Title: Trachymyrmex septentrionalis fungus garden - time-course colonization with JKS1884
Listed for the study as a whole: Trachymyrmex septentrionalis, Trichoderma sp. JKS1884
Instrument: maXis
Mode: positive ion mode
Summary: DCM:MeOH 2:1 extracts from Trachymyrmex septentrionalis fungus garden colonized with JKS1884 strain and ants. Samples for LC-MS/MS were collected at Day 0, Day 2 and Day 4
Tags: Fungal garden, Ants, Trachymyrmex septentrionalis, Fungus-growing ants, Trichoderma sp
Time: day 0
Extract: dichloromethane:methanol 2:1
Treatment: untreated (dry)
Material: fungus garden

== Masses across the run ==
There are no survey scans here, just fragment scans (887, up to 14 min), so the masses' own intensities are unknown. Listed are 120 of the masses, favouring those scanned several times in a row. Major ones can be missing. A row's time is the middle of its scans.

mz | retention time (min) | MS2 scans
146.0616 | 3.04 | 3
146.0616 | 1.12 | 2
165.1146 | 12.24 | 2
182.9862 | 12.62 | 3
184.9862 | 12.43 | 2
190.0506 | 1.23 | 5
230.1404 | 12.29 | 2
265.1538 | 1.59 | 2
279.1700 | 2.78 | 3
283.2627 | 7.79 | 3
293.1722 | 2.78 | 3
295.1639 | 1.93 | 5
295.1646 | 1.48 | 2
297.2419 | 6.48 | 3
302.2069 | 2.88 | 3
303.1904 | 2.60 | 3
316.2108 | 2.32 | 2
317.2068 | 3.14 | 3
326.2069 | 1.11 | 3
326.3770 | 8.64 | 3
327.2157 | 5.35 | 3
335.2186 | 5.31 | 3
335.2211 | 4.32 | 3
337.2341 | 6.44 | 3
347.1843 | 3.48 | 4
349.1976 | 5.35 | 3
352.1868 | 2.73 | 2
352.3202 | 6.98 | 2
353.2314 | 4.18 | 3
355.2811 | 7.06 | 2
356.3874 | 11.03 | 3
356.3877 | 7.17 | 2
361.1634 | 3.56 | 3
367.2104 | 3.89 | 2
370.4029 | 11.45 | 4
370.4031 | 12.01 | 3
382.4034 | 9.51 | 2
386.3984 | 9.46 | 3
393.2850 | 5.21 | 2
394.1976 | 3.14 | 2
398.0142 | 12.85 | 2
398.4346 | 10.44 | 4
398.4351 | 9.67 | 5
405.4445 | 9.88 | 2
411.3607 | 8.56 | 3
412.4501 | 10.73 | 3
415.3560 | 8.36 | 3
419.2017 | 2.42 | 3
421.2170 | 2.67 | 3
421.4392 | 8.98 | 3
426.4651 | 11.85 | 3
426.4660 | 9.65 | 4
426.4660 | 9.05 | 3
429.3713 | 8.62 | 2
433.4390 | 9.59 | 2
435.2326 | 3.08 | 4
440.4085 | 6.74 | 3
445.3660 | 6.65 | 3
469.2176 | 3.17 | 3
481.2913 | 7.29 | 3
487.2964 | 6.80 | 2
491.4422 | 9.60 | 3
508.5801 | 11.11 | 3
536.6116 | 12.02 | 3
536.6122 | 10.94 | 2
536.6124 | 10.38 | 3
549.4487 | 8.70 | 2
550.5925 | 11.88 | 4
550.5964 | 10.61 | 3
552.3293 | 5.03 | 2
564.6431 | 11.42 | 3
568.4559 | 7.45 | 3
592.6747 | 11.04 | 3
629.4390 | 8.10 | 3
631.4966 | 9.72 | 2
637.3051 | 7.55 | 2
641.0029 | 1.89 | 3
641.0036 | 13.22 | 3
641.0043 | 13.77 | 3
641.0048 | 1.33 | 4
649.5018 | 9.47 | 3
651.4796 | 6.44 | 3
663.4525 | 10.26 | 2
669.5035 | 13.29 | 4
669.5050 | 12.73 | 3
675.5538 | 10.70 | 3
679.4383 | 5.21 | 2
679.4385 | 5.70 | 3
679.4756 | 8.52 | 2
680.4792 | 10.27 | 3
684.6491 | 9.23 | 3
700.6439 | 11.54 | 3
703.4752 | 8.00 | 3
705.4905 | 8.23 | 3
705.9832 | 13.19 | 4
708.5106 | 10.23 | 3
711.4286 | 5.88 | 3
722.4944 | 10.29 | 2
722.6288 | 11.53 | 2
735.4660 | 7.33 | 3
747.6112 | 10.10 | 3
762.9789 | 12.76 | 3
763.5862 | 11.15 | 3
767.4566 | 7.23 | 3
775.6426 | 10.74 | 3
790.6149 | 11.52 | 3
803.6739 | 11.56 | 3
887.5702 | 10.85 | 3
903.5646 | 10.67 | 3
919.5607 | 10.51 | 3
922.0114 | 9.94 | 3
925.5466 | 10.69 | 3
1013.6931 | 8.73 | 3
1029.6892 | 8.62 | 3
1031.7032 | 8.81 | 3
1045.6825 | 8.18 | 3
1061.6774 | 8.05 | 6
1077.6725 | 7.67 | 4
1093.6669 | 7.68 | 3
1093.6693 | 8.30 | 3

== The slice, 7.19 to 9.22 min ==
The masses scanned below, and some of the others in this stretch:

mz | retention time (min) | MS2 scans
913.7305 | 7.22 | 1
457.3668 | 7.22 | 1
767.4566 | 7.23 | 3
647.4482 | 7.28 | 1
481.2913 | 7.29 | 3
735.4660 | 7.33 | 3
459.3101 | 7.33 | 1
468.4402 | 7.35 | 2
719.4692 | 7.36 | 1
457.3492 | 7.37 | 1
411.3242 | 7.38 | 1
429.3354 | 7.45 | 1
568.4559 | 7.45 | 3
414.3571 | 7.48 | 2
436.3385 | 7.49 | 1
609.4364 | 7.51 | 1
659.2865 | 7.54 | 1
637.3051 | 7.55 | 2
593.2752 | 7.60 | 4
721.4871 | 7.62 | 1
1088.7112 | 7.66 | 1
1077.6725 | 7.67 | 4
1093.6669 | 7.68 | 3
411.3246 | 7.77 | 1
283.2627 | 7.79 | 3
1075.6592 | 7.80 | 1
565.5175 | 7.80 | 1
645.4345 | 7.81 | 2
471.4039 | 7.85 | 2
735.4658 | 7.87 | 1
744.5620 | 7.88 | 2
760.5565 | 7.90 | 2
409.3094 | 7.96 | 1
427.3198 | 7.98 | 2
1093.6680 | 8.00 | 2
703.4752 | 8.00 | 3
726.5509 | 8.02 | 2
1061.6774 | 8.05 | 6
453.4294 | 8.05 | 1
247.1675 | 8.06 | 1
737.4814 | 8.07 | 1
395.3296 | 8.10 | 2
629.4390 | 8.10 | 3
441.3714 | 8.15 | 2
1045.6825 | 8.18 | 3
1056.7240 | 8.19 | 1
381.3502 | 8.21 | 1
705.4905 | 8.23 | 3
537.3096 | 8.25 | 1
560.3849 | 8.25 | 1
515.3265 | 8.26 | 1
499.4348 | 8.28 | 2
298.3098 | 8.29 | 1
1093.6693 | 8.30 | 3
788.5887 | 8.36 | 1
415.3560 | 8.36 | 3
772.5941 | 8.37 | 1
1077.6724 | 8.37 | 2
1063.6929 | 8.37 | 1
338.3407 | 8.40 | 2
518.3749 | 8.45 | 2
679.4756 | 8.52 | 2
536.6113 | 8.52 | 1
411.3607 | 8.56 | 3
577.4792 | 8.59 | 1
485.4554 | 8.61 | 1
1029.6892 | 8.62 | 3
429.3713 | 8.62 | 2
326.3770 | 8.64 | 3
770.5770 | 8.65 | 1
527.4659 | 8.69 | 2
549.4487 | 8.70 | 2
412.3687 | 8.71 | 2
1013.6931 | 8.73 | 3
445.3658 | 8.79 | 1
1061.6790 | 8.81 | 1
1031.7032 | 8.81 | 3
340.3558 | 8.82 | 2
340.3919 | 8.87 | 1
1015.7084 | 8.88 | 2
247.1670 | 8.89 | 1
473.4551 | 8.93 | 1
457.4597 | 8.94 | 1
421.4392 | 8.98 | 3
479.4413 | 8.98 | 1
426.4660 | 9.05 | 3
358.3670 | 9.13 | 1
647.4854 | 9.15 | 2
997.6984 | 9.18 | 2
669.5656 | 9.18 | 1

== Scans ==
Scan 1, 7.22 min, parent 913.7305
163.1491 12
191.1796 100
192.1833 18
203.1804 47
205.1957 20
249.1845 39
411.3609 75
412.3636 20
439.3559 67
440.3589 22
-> Composition C60H97O6+; not identified further.

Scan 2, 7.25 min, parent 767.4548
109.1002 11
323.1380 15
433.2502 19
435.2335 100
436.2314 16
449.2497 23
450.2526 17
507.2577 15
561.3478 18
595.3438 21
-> No confident formula. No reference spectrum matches.

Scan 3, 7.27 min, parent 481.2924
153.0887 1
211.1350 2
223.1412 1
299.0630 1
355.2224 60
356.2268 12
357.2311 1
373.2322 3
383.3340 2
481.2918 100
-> Ion formula probably C28H42NaO5+. This scan alone may not settle the call.

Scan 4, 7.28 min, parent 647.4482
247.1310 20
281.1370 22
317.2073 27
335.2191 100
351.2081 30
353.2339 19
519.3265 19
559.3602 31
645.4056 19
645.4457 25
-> Ion formula probably C36H64NaO8+. (p = 0.58).
Fragment ions: 559.3602 = C31H52NaO7+ loss of C5H12O; 335.2191 = C18H32NaO4+; 281.1370 = C13H22NaO5+; 247.1310 = C13H20NaO3+

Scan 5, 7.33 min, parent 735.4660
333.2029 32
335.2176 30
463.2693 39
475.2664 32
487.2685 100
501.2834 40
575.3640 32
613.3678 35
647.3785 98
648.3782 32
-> Ion formula probably C39H68NaO11+. (p = 0.51).
Fragment ions: 647.3785 = C34H56NaO10+ loss of C5H12O; 501.2834 = C27H42NaO7+; 487.2685 = C26H40NaO7+; 475.2664 = C25H40NaO7+

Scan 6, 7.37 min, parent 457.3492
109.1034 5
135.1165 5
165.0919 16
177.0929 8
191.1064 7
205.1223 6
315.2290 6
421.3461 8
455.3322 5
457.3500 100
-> No confident formula. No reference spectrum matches.

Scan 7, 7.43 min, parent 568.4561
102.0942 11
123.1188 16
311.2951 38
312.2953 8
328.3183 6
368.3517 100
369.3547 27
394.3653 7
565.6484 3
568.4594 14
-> Likely formula C33H61NO6 ([M+H]+, ion C33H62NO6+). This scan alone may not settle the call. (p = 0.82).
Fragment ions: 568.4594 = precursor; 368.3517 = C23H46NO2+; 311.2951 = C20H39O2+
Possible structures for C33H61NO6 [M+H]+ (probability): CCCCCCCCCCCCCCCCCC(=O)OCCN1C(C)(C)CC(OC(=O)CCC(=O)O)CC1(C)C (in silico), p=18%; none of these, p=82%

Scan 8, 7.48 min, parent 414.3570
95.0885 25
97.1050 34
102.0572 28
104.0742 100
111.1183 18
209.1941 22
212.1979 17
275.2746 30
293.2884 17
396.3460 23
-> Composition C24H48NO4+; not identified further. Some main peaks are unassigned, so the spectrum may be mixed.

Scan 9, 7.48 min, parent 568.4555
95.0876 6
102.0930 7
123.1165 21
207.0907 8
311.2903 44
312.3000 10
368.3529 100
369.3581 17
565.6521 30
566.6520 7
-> Ion formula probably C33H62NO6+. (p = 0.56).
Fragment ions: 368.3529 = C23H46NO2+; 123.1165 = C9H15+

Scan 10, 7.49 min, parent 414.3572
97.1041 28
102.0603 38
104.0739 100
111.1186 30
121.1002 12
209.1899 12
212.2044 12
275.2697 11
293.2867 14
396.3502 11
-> Ion formula probably C24H48NO4+. This scan alone may not settle the call. Some main peaks are unassigned, so the spectrum may be mixed.

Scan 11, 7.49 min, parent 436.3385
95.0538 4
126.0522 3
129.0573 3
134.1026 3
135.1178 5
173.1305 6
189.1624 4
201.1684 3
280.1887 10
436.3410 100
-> Ion formula probably C24H47NNaO4+. Another ion of the same compound would help confirm this.

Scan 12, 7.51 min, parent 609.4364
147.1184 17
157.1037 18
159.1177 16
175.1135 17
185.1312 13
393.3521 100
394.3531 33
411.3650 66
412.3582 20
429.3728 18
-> Ion formula probably C35H61O8+.

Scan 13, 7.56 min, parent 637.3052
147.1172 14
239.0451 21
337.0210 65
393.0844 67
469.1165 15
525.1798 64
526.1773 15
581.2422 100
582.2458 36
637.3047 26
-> Ion formula probably C33H51O8P2+. (p = 0.58).
Fragment ions: 637.3047 = precursor; 581.2422 = C29H43O8P2+ loss of C4H8; 525.1798 = C25H35O8P2+; 239.0451 = C4H17O7P2+; 147.1172 = C11H15+
Possible structures for C33H50O8P2 [M+H]+ (probability): CC(C)(C)c1ccc(OP2(=O)OCC3(CO2)COP(=O)(Oc2ccc(C(C)(C)C)cc2C(C)(C)C)OC3)c(C(C)(C)C)c1, p=47%; none of these, p=53%

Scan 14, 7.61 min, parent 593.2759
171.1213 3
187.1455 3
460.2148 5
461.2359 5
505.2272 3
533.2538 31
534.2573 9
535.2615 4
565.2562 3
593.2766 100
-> Mass differences fit C5H8O4 to 461.2359. No confident formula. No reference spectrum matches.

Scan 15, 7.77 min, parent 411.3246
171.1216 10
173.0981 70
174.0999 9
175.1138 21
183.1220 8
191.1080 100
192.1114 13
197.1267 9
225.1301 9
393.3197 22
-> Composition C28H43O2+; not identified further. This scan alone may not settle the call. (p = 0.94).
Fragment ions: 393.3197 = C28H41O+ loss of H2O; 225.1301 = C16H17O+; 191.1080 = C12H15O2+; 175.1138 = C12H15O+; 173.0981 = C12H13O+

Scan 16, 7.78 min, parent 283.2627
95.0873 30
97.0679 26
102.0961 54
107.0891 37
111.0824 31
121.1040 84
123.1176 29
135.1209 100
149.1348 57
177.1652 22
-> Composition C18H35O2+; not identified further. This scan alone may not settle the call. Some main peaks are unassigned, so the spectrum may be mixed.

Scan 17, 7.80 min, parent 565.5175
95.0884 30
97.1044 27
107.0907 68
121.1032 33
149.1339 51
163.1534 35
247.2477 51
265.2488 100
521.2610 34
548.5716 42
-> Ion formula probably C36H69O4+.

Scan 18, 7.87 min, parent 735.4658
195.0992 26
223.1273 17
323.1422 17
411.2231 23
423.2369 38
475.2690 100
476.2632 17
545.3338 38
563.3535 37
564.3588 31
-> No confident formula. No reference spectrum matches.

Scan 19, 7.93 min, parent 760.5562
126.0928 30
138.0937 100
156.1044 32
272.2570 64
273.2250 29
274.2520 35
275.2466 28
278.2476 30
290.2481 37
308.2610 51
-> Small ions: 126.0928 C7H12NO+. No confident formula. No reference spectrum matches.

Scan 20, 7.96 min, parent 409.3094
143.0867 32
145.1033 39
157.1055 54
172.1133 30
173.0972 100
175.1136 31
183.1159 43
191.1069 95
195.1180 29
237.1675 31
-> Composition C28H41O2+; not identified further. This scan alone may not settle the call.

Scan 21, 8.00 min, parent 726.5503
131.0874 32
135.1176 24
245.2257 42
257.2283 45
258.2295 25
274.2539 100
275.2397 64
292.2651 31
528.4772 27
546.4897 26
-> Likely formula C41H75NO9 ([M+H]+, ion C41H76NO9+). (p = 0.91).
Fragment ions: 546.4897 = C35H64NO3+; 292.2651 = C19H34NO+; 275.2397 = C19H31O+; 274.2539 = C19H32N+; 257.2283 = C19H29+; 135.1176 = C10H15+

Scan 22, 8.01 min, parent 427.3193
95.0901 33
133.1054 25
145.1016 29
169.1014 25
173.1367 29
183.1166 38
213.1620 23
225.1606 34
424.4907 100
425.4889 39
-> Ion formula probably C28H43O3+. Some main peaks are unassigned, so the spectrum may be mixed.

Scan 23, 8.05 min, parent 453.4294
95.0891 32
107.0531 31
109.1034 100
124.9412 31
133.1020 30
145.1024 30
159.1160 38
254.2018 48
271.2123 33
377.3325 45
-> Ion formula probably C29H57O3+.

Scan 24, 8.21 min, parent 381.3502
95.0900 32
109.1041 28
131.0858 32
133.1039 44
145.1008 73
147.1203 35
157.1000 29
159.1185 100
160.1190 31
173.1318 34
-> Ion formula probably C28H45+. The call may need more than this one scan.

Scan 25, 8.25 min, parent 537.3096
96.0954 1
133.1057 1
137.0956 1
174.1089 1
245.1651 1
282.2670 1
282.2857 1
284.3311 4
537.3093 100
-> Ion formula probably C31H47NaO4P+. Another ion of the same compound would help confirm this.

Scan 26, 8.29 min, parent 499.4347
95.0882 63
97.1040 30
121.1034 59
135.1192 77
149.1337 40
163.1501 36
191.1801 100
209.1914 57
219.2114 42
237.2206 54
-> Small ions: 149.1337 C11H17+. No confident formula. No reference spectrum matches.

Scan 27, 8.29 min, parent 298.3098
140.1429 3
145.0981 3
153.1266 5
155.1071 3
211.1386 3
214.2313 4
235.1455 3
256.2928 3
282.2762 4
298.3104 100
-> Composition C19H40NO+; not identified further.

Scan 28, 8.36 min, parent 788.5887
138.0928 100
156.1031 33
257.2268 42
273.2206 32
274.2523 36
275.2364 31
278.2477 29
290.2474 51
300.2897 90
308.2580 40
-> Small ions: 156.1031 C8H14NO2+, 138.0928 C8H12NO+. No confident formula. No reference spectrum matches.

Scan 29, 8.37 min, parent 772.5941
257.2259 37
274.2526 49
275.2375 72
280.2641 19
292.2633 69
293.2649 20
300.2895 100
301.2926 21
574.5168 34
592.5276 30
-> Probably HexCer 37:2;O4, C43H81NO10, as [M+H]+. (p = 0.81).
Fragment ions: 592.5276 = C41H68O2+•; 300.2895 = C18H38NO2+; 292.2633 = C19H34NO+; 280.2641 = C18H34NO+; 275.2375 = C19H31O+; 274.2526 = C19H32N+

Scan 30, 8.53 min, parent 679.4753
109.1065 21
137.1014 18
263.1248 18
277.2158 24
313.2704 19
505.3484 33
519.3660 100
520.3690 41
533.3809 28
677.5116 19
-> No confident formula. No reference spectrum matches.

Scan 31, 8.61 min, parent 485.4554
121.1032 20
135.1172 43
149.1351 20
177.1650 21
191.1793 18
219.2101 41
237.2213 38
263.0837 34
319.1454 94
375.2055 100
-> Likely formula C30H60O4 ([M+H]+, ion C30H61O4+). Some main peaks are unassigned, so the spectrum may be mixed.

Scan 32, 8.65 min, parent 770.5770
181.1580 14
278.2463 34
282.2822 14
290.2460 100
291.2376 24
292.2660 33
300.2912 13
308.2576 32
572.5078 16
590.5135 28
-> Probably HexCer 37:3;O4, C43H79NO10, as [M+H]+. This scan alone may not settle the call. (p = 0.80).
Fragment ions: 572.5078 = C37H66NO3+; 300.2912 = C18H38NO2+; 292.2660 = C19H34NO+; 282.2822 = C18H36NO+

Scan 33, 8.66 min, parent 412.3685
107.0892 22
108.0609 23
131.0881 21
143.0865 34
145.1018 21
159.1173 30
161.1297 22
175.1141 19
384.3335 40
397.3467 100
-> Small ions: 159.1173 C12H15+, 145.1018 C11H13+, 143.0865 C11H11+. No confident formula. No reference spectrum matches.

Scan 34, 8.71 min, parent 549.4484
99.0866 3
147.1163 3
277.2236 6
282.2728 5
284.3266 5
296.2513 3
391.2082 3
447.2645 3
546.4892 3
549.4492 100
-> Composition C32H62NaO5+; not identified further. Another ion of the same compound would help confirm this.

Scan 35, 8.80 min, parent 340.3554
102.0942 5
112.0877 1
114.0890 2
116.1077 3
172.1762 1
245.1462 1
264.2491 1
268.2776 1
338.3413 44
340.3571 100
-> Ion formula probably C22H46NO+. This scan alone may not settle the call.

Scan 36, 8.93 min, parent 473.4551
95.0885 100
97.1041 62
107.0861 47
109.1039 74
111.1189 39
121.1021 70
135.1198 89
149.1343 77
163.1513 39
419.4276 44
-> Likely formula C29H60O4 ([M+H]+, ion C29H61O4+). Some main peaks are unassigned, so the spectrum may be mixed.

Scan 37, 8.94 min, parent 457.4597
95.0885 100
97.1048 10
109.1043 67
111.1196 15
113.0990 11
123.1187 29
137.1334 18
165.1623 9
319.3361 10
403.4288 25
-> Likely formula C29H60O3 ([M+H]+, ion C29H61O3+). Some main peaks are unassigned, so the spectrum may be mixed.

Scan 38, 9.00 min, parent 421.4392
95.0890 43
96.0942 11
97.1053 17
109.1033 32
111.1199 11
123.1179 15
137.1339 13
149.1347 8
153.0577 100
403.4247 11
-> Comes out with scan 37, and the two masses fit one molecule, C29H60O3, as [M+H]+ there and [M+H-2H2O]+ here. The ion is then C29H57O+.

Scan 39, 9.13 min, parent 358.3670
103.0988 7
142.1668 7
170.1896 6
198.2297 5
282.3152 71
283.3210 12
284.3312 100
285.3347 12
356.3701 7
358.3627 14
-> Small ions: 103.0988 C3H11N4+. Tentative formulas, best first: C22H48NO2+, score 0.45. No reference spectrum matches.

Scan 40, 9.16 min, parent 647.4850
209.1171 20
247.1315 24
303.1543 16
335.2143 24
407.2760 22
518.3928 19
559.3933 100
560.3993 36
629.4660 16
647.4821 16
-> No confident formula. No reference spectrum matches.

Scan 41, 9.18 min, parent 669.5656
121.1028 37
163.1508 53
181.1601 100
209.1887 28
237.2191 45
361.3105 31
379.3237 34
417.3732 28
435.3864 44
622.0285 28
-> Small ions: 121.1028 C9H13+. No confident formula. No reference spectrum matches.

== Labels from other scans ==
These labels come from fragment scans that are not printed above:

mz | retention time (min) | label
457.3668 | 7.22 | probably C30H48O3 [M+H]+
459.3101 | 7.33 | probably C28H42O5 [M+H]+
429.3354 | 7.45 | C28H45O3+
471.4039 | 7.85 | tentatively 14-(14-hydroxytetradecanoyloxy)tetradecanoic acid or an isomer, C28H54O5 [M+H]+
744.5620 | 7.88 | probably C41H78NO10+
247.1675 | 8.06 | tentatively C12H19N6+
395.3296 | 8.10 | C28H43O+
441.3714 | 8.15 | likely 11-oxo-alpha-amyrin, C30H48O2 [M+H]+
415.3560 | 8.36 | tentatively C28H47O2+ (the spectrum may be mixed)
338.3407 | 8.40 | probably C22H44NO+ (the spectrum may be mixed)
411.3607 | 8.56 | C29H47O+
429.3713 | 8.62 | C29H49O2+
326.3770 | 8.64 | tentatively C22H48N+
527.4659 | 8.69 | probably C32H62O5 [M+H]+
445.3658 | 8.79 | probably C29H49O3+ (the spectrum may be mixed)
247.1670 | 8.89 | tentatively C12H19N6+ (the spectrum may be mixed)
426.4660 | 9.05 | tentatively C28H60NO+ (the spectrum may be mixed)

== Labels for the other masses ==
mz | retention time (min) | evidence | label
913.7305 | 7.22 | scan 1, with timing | probably [2M+H]+ of the molecule that gives 457.3668 (C30H48O3)
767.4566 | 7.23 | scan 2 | unknown
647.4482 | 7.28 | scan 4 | tentatively C36H64NaO8+
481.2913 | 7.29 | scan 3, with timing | probably [M+Na]+ of the molecule that gives 459.3101 (C28H42O5)
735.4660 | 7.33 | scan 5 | tentatively C39H68NaO11+
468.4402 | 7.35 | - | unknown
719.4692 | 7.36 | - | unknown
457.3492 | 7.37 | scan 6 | unknown
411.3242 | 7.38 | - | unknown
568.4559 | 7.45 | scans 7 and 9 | probably C33H61NO6 [M+H]+
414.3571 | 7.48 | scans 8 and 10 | probably C24H48NO4+ (the spectrum may be mixed)
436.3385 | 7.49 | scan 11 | tentatively C24H47NNaO4+
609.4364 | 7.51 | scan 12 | tentatively C35H61O8+
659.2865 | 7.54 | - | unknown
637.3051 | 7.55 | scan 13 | tentatively C33H51O8P2+
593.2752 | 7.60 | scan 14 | unknown
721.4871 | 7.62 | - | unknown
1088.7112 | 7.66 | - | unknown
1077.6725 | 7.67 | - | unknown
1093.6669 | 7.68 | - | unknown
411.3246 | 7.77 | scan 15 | probably C28H43O2+
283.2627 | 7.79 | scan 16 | probably C18H35O2+ (the spectrum may be mixed)
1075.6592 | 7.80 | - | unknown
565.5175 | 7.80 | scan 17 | tentatively C36H69O4+
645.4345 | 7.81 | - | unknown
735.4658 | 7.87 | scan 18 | unknown
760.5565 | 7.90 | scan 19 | unknown
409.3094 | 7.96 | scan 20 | probably C28H41O2+
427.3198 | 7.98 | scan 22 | tentatively C28H43O3+ (the spectrum may be mixed)
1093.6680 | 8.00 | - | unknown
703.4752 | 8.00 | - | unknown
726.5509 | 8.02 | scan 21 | probably C41H75NO9 [M+H]+
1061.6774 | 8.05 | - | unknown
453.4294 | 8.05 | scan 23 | tentatively C29H57O3+
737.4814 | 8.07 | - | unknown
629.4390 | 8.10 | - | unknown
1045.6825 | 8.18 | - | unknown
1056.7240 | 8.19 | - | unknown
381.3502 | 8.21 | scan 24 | tentatively C28H45+
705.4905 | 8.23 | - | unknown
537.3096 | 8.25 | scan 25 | tentatively C31H47NaO4P+
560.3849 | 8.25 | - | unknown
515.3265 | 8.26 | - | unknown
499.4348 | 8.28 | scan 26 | unknown
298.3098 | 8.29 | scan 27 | probably C19H40NO+
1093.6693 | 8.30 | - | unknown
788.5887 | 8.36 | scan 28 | unknown
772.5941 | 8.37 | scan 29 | likely HexCer 37:2;O4, C43H81NO10 [M+H]+
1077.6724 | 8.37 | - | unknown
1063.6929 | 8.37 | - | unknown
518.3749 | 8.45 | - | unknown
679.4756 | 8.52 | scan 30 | unknown
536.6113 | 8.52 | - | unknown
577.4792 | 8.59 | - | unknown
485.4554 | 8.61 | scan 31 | probably C30H60O4 [M+H]+ (the spectrum may be mixed)
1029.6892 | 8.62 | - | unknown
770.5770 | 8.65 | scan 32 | likely HexCer 37:3;O4, C43H79NO10 [M+H]+
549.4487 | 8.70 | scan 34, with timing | probably [M+Na]+ of the molecule that gives 527.4659 (C32H62O5)
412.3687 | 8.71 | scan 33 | unknown
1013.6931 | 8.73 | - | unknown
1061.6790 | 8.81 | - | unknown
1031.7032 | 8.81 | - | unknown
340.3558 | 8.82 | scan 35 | tentatively C22H46NO+
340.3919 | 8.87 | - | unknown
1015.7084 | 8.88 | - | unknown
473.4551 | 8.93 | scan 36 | probably C29H60O4 [M+H]+ (the spectrum may be mixed)
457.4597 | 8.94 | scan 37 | probably C29H60O3 [M+H]+ (the spectrum may be mixed)
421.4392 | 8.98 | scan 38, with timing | probably [M+H-2H2O]+ of the molecule that gives 457.4597 (C29H60O3)
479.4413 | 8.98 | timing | probably [M+Na]+ of the molecule that gives 457.4597 (C29H60O3)
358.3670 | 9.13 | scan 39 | unknown
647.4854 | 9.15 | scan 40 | unknown
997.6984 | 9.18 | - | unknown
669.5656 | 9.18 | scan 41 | unknown

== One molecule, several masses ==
- At 7.22 min, 2 masses probably come from one molecule, C30H48O3: 457.3668 [M+H]+ and 913.7305 [2M+H]+.
- At 7.33 min, 2 masses probably come from one molecule, C28H42O5: 459.3101 [M+H]+ and 481.2913 [M+Na]+.
- At 8.69 min, 2 masses probably come from one molecule, C32H62O5: 527.4659 [M+H]+ and 549.4487 [M+Na]+.
- At 8.94 min, 3 masses probably come from one molecule, C29H60O3: 457.4597 [M+H]+, 479.4413 [M+Na]+ and 421.4392 [M+H-2H2O]+.